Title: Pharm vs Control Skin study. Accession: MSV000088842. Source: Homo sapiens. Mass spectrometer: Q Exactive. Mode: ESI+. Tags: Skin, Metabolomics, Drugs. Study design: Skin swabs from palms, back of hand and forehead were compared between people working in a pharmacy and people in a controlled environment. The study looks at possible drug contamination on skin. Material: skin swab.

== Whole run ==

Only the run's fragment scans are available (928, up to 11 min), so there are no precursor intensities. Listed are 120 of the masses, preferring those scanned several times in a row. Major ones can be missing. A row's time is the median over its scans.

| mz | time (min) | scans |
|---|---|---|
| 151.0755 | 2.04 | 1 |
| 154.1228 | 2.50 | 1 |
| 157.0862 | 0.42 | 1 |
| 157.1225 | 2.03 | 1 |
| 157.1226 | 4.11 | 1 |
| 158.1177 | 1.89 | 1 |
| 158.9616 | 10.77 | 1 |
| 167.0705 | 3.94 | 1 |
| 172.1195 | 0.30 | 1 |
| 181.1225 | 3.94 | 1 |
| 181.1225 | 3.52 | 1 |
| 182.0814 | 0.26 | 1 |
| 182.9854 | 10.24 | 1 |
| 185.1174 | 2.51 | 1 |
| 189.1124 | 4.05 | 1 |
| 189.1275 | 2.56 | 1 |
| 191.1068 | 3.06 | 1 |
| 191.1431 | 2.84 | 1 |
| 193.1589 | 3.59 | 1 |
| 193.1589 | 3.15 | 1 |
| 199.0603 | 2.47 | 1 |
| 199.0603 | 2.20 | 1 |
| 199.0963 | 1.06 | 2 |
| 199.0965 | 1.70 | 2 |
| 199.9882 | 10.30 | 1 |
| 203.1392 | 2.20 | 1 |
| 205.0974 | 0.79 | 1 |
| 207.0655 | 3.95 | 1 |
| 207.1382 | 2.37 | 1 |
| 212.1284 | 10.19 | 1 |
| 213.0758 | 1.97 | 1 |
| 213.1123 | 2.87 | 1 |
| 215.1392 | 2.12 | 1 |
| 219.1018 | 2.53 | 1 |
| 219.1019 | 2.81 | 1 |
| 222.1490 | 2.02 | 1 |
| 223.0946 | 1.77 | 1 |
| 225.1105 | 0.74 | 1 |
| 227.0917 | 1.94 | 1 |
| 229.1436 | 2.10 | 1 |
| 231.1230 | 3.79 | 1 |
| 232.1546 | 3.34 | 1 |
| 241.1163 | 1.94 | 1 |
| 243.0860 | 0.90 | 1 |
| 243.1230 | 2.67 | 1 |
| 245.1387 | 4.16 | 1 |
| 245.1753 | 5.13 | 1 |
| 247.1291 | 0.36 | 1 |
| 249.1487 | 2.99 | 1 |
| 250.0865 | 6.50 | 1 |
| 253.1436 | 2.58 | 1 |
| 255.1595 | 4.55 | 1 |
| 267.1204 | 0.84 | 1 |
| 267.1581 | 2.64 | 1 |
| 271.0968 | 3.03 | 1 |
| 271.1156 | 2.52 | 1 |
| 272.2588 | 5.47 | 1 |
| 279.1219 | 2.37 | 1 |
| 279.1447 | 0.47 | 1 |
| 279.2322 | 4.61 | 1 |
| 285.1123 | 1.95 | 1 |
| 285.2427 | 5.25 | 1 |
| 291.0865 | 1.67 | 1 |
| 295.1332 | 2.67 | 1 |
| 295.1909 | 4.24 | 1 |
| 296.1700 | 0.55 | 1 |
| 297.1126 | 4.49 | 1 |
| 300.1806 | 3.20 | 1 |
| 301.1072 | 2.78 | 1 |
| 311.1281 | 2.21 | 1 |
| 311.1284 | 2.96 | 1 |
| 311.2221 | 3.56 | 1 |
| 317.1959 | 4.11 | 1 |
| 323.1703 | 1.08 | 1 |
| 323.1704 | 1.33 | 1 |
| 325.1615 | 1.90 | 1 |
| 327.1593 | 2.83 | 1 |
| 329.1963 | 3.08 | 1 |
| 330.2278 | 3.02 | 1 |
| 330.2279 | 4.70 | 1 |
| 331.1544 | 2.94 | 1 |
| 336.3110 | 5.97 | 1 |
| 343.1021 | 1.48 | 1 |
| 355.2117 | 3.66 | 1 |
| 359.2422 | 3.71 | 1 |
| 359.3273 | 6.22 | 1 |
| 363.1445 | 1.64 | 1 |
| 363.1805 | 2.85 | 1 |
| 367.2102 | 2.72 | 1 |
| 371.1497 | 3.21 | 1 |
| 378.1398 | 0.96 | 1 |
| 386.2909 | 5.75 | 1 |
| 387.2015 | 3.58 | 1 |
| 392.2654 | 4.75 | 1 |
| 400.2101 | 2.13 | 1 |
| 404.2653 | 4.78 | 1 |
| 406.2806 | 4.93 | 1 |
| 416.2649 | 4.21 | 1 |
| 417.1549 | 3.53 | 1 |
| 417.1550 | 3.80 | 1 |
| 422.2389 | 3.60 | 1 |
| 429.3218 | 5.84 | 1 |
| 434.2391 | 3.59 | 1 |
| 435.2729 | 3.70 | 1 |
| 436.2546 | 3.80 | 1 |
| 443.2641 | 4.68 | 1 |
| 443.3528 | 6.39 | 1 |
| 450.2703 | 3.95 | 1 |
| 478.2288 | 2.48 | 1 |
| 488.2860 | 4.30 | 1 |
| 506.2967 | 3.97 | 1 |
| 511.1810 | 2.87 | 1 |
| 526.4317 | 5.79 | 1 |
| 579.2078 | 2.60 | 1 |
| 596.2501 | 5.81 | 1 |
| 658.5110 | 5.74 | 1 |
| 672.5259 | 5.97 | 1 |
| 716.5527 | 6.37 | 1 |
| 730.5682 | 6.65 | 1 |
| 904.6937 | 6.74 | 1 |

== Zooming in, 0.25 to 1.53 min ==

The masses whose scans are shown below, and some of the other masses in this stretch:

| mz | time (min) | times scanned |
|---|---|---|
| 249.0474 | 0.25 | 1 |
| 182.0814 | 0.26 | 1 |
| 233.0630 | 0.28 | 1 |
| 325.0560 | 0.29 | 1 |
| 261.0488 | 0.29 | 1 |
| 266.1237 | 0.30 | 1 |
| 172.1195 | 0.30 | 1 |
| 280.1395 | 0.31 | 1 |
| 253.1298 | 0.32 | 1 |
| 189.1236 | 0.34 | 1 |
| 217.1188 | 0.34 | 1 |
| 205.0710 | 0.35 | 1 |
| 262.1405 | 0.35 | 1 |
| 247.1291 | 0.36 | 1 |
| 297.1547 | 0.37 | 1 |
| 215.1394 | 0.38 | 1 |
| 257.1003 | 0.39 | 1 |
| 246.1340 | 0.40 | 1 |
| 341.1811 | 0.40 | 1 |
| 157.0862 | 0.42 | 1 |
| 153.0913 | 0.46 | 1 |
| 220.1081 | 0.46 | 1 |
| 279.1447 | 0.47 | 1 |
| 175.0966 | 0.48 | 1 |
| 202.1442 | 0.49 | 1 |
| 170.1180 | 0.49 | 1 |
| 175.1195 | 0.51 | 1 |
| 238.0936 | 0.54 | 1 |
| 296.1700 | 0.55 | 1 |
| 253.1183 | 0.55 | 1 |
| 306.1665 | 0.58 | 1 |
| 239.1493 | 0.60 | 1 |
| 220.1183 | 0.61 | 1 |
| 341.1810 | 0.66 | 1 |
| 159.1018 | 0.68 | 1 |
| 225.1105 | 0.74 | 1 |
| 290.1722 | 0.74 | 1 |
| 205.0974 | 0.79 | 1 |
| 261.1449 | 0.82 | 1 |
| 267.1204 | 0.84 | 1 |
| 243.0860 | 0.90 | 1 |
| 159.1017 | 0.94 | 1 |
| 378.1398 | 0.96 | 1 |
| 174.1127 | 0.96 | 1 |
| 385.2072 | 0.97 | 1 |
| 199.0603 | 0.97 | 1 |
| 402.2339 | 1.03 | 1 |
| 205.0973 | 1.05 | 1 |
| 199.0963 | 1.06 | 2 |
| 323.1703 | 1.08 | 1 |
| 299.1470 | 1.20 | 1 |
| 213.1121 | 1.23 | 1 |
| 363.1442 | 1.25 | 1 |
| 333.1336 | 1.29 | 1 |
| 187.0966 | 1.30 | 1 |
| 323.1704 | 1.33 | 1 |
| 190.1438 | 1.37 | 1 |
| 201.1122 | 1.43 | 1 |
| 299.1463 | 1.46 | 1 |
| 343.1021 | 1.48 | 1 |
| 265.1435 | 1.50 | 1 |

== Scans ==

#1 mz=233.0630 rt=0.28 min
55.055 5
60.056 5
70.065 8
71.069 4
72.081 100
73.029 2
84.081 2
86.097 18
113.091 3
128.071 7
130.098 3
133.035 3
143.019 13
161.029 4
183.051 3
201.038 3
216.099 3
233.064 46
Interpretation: By mass alone: 128.071 C6H10NO2+, 70.065 C4H8N+.

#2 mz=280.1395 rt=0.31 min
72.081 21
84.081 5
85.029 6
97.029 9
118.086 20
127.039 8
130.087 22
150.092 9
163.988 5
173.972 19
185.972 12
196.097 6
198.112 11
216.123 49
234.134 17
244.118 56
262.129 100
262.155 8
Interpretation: Ion C11H22NO7+, likely [M+H]+ of C11H21NO7; structure open. Confidence 0.97.
Structure candidates for C11H21NO7 [M+H]+, most likely first:
- N-(1-Deoxy-1-fructosyl)valine, CC(C)C(NCC1(O)OC(CO)C(O)C1O)C(=O)O 0.15
- CC(C)C(NCC(=O)C(O)C(O)C(O)CO)C(=O)O 0.08
- N-(1-deoxy-fructopyranos-1-yl)-valine betaine, CC(C)C(NCC1(O)OCC(O)C(O)C1O)C(=O)O 0.07
- not listed 0.70
Peaks:
- 262.129: C11H20NO6+ (H2O lost)
- 244.118: C11H18NO5+ (2 H2O lost)
- 234.134: C10H20NO5+ (CH2O2 lost)
- 216.123: C10H18NO4+ (CH2O2 + H2O lost)
- 198.112: C10H16NO3+
- 196.097: C10H14NO3+
- 150.092: C9H12NO+
- 130.087: C6H12NO2+
- 127.039: C6H7O3+
- 118.086: C5H12NO2+
- 97.029: C5H5O2+
- 85.029: C4H5O2+
- 84.081: C5H10N+
- 72.081: C4H10N+

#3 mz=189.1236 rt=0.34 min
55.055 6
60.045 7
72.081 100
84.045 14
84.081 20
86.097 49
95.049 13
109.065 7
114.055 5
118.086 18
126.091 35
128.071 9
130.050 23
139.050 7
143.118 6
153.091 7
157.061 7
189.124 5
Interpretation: Ion C8H17N2O3+, likely [M+H]+ of C8H16N2O3; structure open. Confidence 0.90.
Peaks:
- 189.124: precursor
- 143.118: C7H15N2O+ (CH2O2 lost)
- 130.050: C5H8NO3+ (C3H9N lost)
- 128.071: C6H10NO2+ (C2H7NO lost)
- 126.091: C7H12NO+ (CH5NO2 lost)
- 118.086: C5H12NO2+ (C3H5NO lost)
- 114.055: C5H8NO2+ (C3H9NO lost)
- 109.065: C7H9O+
- 95.049: C6H7O+
- 86.097: C5H12N+
- 84.081: C5H10N+
- 84.045: C4H6NO+
- 72.081: C4H10N+
- 60.045: C2H6NO+
- 55.055: C4H7+

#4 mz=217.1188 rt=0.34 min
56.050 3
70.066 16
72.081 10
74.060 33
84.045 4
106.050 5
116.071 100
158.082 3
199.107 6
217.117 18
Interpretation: H-thr-pro-oh, C9H16N2O4, [M+H]+, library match (level 2). SMILES CC(O)C(N)C(=O)N1CCCC1C(=O)O.
Peaks:
- 217.117: precursor
- 199.107: C9H15N2O3+ (H2O lost)
- 158.082: C7H12NO3+ (C2H5NO lost)
- 116.071: C5H10NO2+
- 84.045: C4H6NO+
- 74.060: C3H8NO+
- 72.081: C4H10N+
- 70.066: C4H8N+ pyrrolinium (proline/pyrrolidine immonium)
- 56.050: C3H6N+

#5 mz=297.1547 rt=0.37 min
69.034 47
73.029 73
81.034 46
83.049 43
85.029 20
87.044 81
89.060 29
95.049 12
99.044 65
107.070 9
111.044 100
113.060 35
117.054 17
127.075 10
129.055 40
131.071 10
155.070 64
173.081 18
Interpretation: Ion C12H25O8+, likely [M+H]+ of C12H24O8; structure open. Confidence 0.97.
Peaks:
- 155.070: C8H11O3+
- 131.071: C6H11O3+
- 129.055: C6H9O3+
- 127.075: C7H11O2+
- 117.054: C5H9O3+
- 113.060: C6H9O2+
- 111.044: C6H7O2+
- 107.070: C4H11O3+
- 99.044: C5H7O2+
- 95.049: C6H7O+
- 89.060: C4H9O2+
- 87.044: C4H7O2+
- 85.029: C4H5O2+
- 83.049: C5H7O+
- 81.034: C5H5O+
- 73.029: C3H5O2+
- 69.034: C4H5O+

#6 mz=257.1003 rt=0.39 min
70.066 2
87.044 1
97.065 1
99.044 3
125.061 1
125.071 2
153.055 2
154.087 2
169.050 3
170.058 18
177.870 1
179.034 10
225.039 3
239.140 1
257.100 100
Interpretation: By mass alone: 154.087 C8H12NO2+, 153.055 C8H9O3+, 125.071 C6H9N2O+, 99.044 C5H7O2+, 97.065 C6H9O+, 87.044 C4H7O2+, 70.066 C4H8N+.

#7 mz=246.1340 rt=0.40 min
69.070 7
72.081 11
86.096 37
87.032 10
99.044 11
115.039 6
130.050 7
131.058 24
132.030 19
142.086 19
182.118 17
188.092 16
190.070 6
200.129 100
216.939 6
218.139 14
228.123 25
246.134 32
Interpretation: Ion C11H20NO5+, likely [M+H]+ of C11H19NO5; structure open. Confidence 0.73.
Structure candidates for C11H19NO5 [M+H]+, most likely first:
- CC(C)CC(C(=O)O)N1CC(O)CC1C(=O)O 0.16
- CC(=O)CC(NC(CC(C)C)C(=O)O)C(=O)O (in silico) 0.12
- not listed 0.72
Peaks:
- 246.134: precursor
- 228.123: C11H18NO4+ (H2O lost)
- 218.139: C10H20NO4+ (CO lost)
- 200.129: C10H18NO3+ (CH2O2 lost)
- 188.092: C8H14NO4+ (C3H6O lost)
- 182.118: C10H16NO2+ (CH2O2 + H2O lost)
- 142.086: C7H12NO2+
- 132.030: C4H6NO4+
- 130.050: C5H8NO3+
- 115.039: C5H7O3+
- 99.044: C5H7O2+
- 86.096: C5H12N+
- 72.081: C4H10N+
- 69.070: C5H9+

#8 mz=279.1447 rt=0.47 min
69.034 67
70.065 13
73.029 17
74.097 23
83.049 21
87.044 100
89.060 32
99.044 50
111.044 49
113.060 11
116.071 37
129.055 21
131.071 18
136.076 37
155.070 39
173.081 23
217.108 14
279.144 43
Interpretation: Formula candidates: C13H19N4O3+, score 0.09. By mass alone: 173.081 C8H13O4+, 136.076 C8H10NO+, 131.071 C6H11O3+, 129.055 C6H9O3+, 116.071 C5H10NO2+, 113.060 C6H9O2+, 99.044 C5H7O2+, 89.060 C4H9O2+, 87.044 C4H7O2+, 83.049 C5H7O+, 74.097 C4H12N+, 73.029 C3H5O2+, 70.065 C4H8N+, 69.034 C4H5O+. Commonly read as 136.076 (tyrosine immonium), 89.060 (polyethylene glycol unit), though other structures fit.

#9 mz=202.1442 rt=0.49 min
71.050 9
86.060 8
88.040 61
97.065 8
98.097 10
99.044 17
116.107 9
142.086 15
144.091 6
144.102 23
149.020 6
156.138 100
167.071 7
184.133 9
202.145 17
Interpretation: Ion C10H20NO3+, likely [M+H]+ of C10H19NO3; structure open. Confidence 0.98. Class: Carboxylic acids and derivatives.
Structure candidates for C10H19NO3 [M+H]+, most likely first:
- CC(=O)CCNC(CC(C)C)C(=O)O (in silico) 0.22
- not listed 0.78
Peaks:
- 202.145: precursor
- 184.133: C10H18NO2+ (H2O lost)
- 156.138: C9H18NO+ (CH2O2 lost)
- 144.102: C7H14NO2+ (C3H6O lost)
- 142.086: C7H12NO2+ (C3H8O lost)
- 116.107: C6H14NO+ (C4H6O2 lost)
- 99.044: C5H7O2+
- 98.097: C6H12N+
- 97.065: C6H9O+
- 88.040: C3H6NO2+
- 86.060: C4H8NO+
- 71.050: C4H7O+

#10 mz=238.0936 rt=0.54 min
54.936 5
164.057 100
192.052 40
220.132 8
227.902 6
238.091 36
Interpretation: Ion C9H12N5O3+, likely [M+H]+ of C9H11N5O3; structure open. Confidence 0.93.
Structure candidates for C9H11N5O3 [M+H]+, most likely first:
- Biopterin, CC(O)C(O)c1cnc2[nH]c(=N)nc(O)c2n1 0.30
- not listed 0.70
Peaks:
- 238.091: precursor
- 192.052: C7H6N5O2+ (C2H6O lost)
- 164.057: C6H6N5O+ (C3H6O2 lost)

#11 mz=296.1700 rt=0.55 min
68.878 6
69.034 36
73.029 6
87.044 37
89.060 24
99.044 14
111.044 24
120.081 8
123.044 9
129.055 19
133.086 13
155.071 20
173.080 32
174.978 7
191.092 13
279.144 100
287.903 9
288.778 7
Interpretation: Formula candidates: C12H26NO7+, score 0.71. The first would be C12H22O7 as [M+NH4]+. Assuming C12H26NO7+: assigned ions: 279.144 C12H23O7+, 191.092 C8H15O5+, 155.071 C8H11O3+, 133.086 C6H13O3+, 129.055 C6H9O3+, 123.044 C7H7O2+, 111.044 C6H7O2+, 99.044 C5H7O2+, 89.060 C4H9O2+, 87.044 C4H7O2+, 73.029 C3H5O2+, 69.034 C4H5O+. Losses from the precursor: NH3 to 279.144.

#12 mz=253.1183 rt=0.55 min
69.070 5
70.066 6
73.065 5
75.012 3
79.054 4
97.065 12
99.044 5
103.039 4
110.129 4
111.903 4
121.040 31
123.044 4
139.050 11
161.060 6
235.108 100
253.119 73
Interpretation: Ion C12H17N2O4+, likely [M+H]+ of C12H16N2O4; structure open. Confidence 0.92.
Structure candidates for C12H16N2O4 [M+H]+, most likely first:
- Ser-phe, NC(CO)C(=O)NC(Cc1ccccc1)C(=O)O 0.10
- not listed 0.90
Peaks:
- 253.119: precursor
- 235.108: C12H15N2O3+ (H2O lost)
- 161.060: C10H9O2+ (C2H8N2O2 lost)
- 139.050: C6H7N2O2+
- 121.040: C6H5N2O+
- 103.039: C4H7O3+
- 99.044: C5H7O2+
- 97.065: C6H9O+
- 79.054: C6H7+
- 73.065: C4H9O+
- 70.066: C4H8N+
- 69.070: C5H9+

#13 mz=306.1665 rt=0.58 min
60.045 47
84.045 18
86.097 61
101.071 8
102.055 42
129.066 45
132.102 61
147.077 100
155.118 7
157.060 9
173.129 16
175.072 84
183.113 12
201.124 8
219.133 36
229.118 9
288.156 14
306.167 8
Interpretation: Ion C12H24N3O6+, likely [M+H]+ of C12H23N3O6; structure open. Confidence 1.00.
Structure candidates for C12H23N3O6 [M+H]+, most likely first:
- Ser-Ser-Leu, CC(C)CC(NC(=O)C(CO)NC(=O)C(N)CO)C(=O)O 0.49
- Ser-Ser-Ile, CCC(C)C(NC(=O)C(CO)NC(=O)C(N)CO)C(=O)O 0.10
- not listed 0.41
Peaks:
- 306.167: precursor
- 288.156: C12H22N3O5+ (H2O lost)
- 229.118: C10H17N2O4+ (C2H7NO2 lost)
- 219.133: C9H19N2O4+ (C3H5NO2 lost)
- 201.124: C9H17N2O3+
- 183.113: C9H15N2O2+
- 175.072: C6H11N2O4+
- 173.129: C8H17N2O2+
- 155.118: C8H15N2O+
- 147.077: C5H11N2O3+
- 132.102: C6H14NO2+
- 129.066: C5H9N2O2+
- 102.055: C4H8NO2+
- 101.071: C4H9N2O+
- 86.097: C5H12N+
- 84.045: C4H6NO+
- 60.045: C2H6NO+

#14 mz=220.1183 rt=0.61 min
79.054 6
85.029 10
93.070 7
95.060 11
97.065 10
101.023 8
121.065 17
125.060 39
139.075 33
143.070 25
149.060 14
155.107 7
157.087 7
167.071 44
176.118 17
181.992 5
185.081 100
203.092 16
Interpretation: Ion formula C9H18NO5+; adduct and structure open. Confidence 1.00.
Peaks:
- 203.092: C9H15O5+ (NH3 lost)
- 185.081: C9H13O4+ (H2O + NH3 lost)
- 167.071: C9H11O3+ (2 H2O + NH3 lost)
- 157.087: C8H13O3+ (CH5NO2 lost)
- 149.060: C9H9O2+
- 143.070: C7H11O3+ (C2H7NO2 lost)
- 139.075: C8H11O2+
- 125.060: C7H9O2+
- 121.065: C8H9O+
- 101.023: C4H5O3+
- 97.065: C6H9O+
- 93.070: C7H9+
- 85.029: C4H5O2+
- 79.054: C6H7+

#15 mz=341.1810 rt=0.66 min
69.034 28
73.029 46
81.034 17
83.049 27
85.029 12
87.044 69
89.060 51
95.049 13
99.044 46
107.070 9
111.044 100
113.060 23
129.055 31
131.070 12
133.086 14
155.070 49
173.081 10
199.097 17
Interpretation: Ion C14H29O9+, likely [M+H]+ of C14H28O9; structure open. Confidence 0.94.
Peaks:
- 173.081: C8H13O4+
- 155.070: C8H11O3+
- 133.086: C6H13O3+
- 131.070: C6H11O3+
- 129.055: C6H9O3+
- 113.060: C6H9O2+
- 111.044: C6H7O2+
- 107.070: C4H11O3+
- 99.044: C5H7O2+
- 95.049: C6H7O+
- 89.060: C4H9O2+
- 87.044: C4H7O2+
- 85.029: C4H5O2+
- 83.049: C5H7O+
- 81.034: C5H5O+
- 73.029: C3H5O2+
- 69.034: C4H5O+

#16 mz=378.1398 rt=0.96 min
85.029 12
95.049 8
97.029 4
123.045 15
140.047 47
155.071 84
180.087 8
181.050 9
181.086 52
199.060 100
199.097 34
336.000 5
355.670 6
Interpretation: Glucosyringic acid, COc1cc(C(=O)O)cc(OC)c1OC1OC(CO)C(O)C(O)C1O or a close isomer (C15H20O10, [M+NH4]+). Confidence 0.94.
Structure candidates for C15H20O10 [M+NH4]+, most likely first:
- Glucosyringic acid, COc1cc(C(=O)O)cc(OC)c1OC1OC(CO)C(O)C(O)C1O 0.35
- Benzoic acid + 1O, 2MeO, O-Hex, COc1cc(C(=O)OC2OC(CO)C(O)C(O)C2O)cc(OC)c1O 0.18
- not listed 0.47
Peaks:
- 199.097: C10H15O4+
- 199.060: C9H11O5+
- 181.086: C10H13O3+
- 181.050: C9H9O4+
- 180.087: C6H14NO5+
- 155.071: C8H11O3+
- 140.047: C7H8O3+•
- 123.045: C7H7O2+
- 95.049: C6H7O+
- 85.029: C4H5O2+

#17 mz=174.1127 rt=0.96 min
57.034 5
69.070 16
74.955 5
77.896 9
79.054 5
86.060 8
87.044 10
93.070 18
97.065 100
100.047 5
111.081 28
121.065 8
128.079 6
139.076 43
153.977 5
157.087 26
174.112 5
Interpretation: Ion formula C8H16NO3+; adduct and structure open. Confidence 1.00.
Peaks:
- 174.112: precursor
- 157.087: C8H13O3+ (NH3 lost)
- 139.076: C8H11O2+ (H2O + NH3 lost)
- 121.065: C8H9O+ (2 H2O + NH3 lost)
- 111.081: C7H11O+ (CH5NO2 lost)
- 97.065: C6H9O+ (C2H7NO2 lost)
- 93.070: C7H9+
- 87.044: C4H7O2+ (C4H9NO lost)
- 79.054: C6H7+
- 69.070: C5H9+
- 57.034: C3H5O+

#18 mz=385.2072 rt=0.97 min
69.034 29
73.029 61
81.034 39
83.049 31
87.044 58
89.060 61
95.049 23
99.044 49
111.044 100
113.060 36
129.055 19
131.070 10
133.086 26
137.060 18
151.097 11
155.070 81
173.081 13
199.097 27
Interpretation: Ion formula C16H33O10+; adduct and structure open. Confidence 0.94.
Peaks:
- 199.097: C10H15O4+
- 173.081: C8H13O4+
- 155.070: C8H11O3+
- 151.097: C6H15O4+
- 137.060: C8H9O2+
- 133.086: C6H13O3+
- 131.070: C6H11O3+
- 129.055: C6H9O3+
- 113.060: C6H9O2+
- 111.044: C6H7O2+
- 99.044: C5H7O2+
- 95.049: C6H7O+
- 89.060: C4H9O2+
- 87.044: C4H7O2+
- 83.049: C5H7O+
- 81.034: C5H5O+
- 73.029: C3H5O2+
- 69.034: C4H5O+

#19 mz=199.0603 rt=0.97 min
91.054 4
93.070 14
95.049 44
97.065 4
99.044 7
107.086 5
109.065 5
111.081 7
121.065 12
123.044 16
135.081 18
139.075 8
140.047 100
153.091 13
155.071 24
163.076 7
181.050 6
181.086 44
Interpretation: Ion formula C9H11O5+; adduct and structure open. Confidence 1.00.
Peaks:
- 181.050: C9H9O4+ (H2O lost)
- 155.071: C8H11O3+ (CO2 lost)
- 140.047: C7H8O3+•
- 123.044: C7H7O2+ (C2H4O3 lost)
- 121.065: C8H9O+ (CH2O4 lost)
- 111.081: C7H11O+ (C2O4 lost)
- 109.065: C7H9O+ (C2H2O4 lost)
- 99.044: C5H7O2+
- 95.049: C6H7O+
- 93.070: C7H9+
- 91.054: C7H7+

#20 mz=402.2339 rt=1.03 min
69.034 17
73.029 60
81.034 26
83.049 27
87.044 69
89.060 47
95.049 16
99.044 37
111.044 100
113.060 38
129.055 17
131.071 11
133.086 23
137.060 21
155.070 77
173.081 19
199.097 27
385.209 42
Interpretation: Ion C16H36NO10+, likely [M+NH4]+ of C16H32O10; structure open. Confidence 0.96.
Peaks:
- 385.209: C16H33O10+ (NH3 lost)
- 199.097: C10H15O4+
- 173.081: C8H13O4+
- 155.070: C8H11O3+
- 137.060: C8H9O2+
- 133.086: C6H13O3+
- 131.071: C6H11O3+
- 129.055: C6H9O3+
- 113.060: C6H9O2+
- 111.044: C6H7O2+
- 99.044: C5H7O2+
- 95.049: C6H7O+
- 89.060: C4H9O2+
- 87.044: C4H7O2+
- 83.049: C5H7O+
- 81.034: C5H5O+
- 73.029: C3H5O2+
- 69.034: C4H5O+

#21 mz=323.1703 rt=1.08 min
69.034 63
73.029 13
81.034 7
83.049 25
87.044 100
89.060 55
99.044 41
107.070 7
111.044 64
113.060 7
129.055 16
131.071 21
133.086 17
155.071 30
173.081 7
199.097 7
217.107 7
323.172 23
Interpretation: Ion formula probably C14H27O8+. This spectrum alone may not be enough to confirm it. Confidence 0.74.
Structure candidates for C14H26O8 [M+H]+, most likely first:
- bis[2-(2-hydroxyethoxy)ethyl] hexanedioate, O=C(CCCCC(=O)OCCOCCO)OCCOCCO 0.39
- not listed 0.61
Peaks:
- 323.172: precursor
- 217.107: C10H17O5+
- 173.081: C8H13O4+
- 155.071: C8H11O3+
- 133.086: C6H13O3+
- 131.071: C6H11O3+
- 129.055: C6H9O3+
- 113.060: C6H9O2+
- 111.044: C6H7O2+
- 107.070: C4H11O3+
- 99.044: C5H7O2+
- 89.060: C4H9O2+
- 87.044: C4H7O2+
- 83.049: C5H7O+
- 81.034: C5H5O+
- 73.029: C3H5O2+
- 69.034: C4H5O+

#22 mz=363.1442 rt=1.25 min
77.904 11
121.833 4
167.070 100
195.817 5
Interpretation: Ion formula C19H23O7+; adduct and structure open. Confidence 0.95.
Peaks:
- 167.070: C9H11O3+

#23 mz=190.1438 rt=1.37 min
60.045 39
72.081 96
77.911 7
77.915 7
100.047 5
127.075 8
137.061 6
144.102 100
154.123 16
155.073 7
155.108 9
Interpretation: Ion C9H20NO3+, likely [M+H]+ of C9H19NO3; structure open. Confidence 0.95.
Peaks:
- 155.108: C9H15O2+ (H2O + NH3 lost)
- 154.123: C9H16NO+ (2 H2O lost)
- 144.102: C7H14NO2+ (C2H6O lost)
- 127.075: C7H11O2+
- 72.081: C4H10N+
- 60.045: C2H6NO+

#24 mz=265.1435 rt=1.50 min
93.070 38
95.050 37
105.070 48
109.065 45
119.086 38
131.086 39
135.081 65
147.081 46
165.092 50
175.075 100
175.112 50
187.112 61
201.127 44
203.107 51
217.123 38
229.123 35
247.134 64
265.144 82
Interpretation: Losses from the precursor: H2O to 247.134, 2 H2O to 229.123, CH2O2 + H2O to 201.127, C6H10O4 to 119.086. By mass alone: 165.092 C10H13O2+, 135.081 C9H11O+, 131.086 C10H11+, 119.086 C9H11+, 109.065 C7H9O+, 105.070 C8H9+, 95.050 C6H7O+, 93.070 C7H9+.

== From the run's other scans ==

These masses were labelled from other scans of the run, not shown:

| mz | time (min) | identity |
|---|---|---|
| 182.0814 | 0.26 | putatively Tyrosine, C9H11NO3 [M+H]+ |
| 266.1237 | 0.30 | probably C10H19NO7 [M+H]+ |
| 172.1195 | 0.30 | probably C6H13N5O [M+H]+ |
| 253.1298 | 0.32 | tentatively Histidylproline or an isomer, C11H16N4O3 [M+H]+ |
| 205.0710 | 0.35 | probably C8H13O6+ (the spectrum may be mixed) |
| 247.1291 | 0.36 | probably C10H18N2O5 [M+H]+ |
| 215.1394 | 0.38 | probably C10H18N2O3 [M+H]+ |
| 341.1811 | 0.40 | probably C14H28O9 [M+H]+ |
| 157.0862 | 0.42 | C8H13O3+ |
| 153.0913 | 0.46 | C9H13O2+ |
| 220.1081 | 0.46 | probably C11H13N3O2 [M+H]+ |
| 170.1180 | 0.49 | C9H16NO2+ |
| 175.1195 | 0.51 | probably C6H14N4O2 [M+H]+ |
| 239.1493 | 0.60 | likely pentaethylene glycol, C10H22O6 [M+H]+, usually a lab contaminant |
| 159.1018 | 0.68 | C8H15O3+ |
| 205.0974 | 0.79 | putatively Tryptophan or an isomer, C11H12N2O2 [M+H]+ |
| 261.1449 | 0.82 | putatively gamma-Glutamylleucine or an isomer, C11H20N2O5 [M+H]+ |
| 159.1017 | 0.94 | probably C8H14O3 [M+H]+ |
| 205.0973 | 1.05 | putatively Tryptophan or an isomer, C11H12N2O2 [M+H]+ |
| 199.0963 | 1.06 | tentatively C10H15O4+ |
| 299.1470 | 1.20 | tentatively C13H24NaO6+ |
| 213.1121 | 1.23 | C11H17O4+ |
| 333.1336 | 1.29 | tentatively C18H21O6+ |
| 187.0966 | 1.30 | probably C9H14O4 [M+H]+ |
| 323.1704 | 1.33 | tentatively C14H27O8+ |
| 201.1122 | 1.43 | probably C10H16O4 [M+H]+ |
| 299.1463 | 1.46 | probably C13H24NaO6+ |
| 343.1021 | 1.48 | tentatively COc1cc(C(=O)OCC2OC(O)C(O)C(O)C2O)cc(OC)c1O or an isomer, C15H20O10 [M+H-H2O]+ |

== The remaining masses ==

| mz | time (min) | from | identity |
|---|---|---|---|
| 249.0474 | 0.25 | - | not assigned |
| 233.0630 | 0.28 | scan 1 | not assigned |
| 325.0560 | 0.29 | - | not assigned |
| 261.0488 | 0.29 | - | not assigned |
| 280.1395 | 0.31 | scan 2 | probably C11H21NO7 [M+H]+ |
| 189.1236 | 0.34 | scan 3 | probably C8H16N2O3 [M+H]+ |
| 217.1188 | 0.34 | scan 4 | putatively H-thr-pro-oh, C9H16N2O4 [M+H]+ |
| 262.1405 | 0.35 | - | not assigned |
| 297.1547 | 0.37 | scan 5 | probably C12H24O8 [M+H]+ |
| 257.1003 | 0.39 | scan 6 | not assigned |
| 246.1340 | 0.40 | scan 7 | probably C11H19NO5 [M+H]+ |
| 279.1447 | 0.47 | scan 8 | not assigned |
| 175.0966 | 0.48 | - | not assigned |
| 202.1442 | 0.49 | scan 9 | probably C10H19NO3 [M+H]+ |
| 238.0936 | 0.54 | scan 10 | probably C9H11N5O3 [M+H]+ |
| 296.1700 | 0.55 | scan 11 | not assigned |
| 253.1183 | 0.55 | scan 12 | probably C12H16N2O4 [M+H]+ |
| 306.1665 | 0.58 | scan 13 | probably C12H23N3O6 [M+H]+ |
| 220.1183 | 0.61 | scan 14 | C9H18NO5+ |
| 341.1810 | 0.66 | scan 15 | probably C14H28O9 [M+H]+ |
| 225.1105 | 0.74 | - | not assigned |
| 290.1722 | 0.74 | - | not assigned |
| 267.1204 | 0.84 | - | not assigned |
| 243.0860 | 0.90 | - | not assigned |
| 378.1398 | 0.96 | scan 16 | Glucosyringic acid or an isomer, C15H20O10 [M+NH4]+ |
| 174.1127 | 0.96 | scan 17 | C8H16NO3+ |
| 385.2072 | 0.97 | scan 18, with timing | probably [M+H]+ of the molecule that gives 402.2339 (C16H32O10) |
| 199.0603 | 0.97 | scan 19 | C9H11O5+ |
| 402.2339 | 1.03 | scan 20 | probably C16H32O10 [M+NH4]+ |
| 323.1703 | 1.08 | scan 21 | tentatively C14H27O8+ |
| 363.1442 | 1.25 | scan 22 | C19H23O7+ |
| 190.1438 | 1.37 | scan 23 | probably C9H19NO3 [M+H]+ |
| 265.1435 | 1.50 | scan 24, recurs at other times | not assigned (perhaps background, or a peak's tail) |

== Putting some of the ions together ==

- At 1.03 min, 2 masses probably come from one molecule, C16H32O10: 402.2339 [M+NH4]+ and 385.2072 [M+H]+.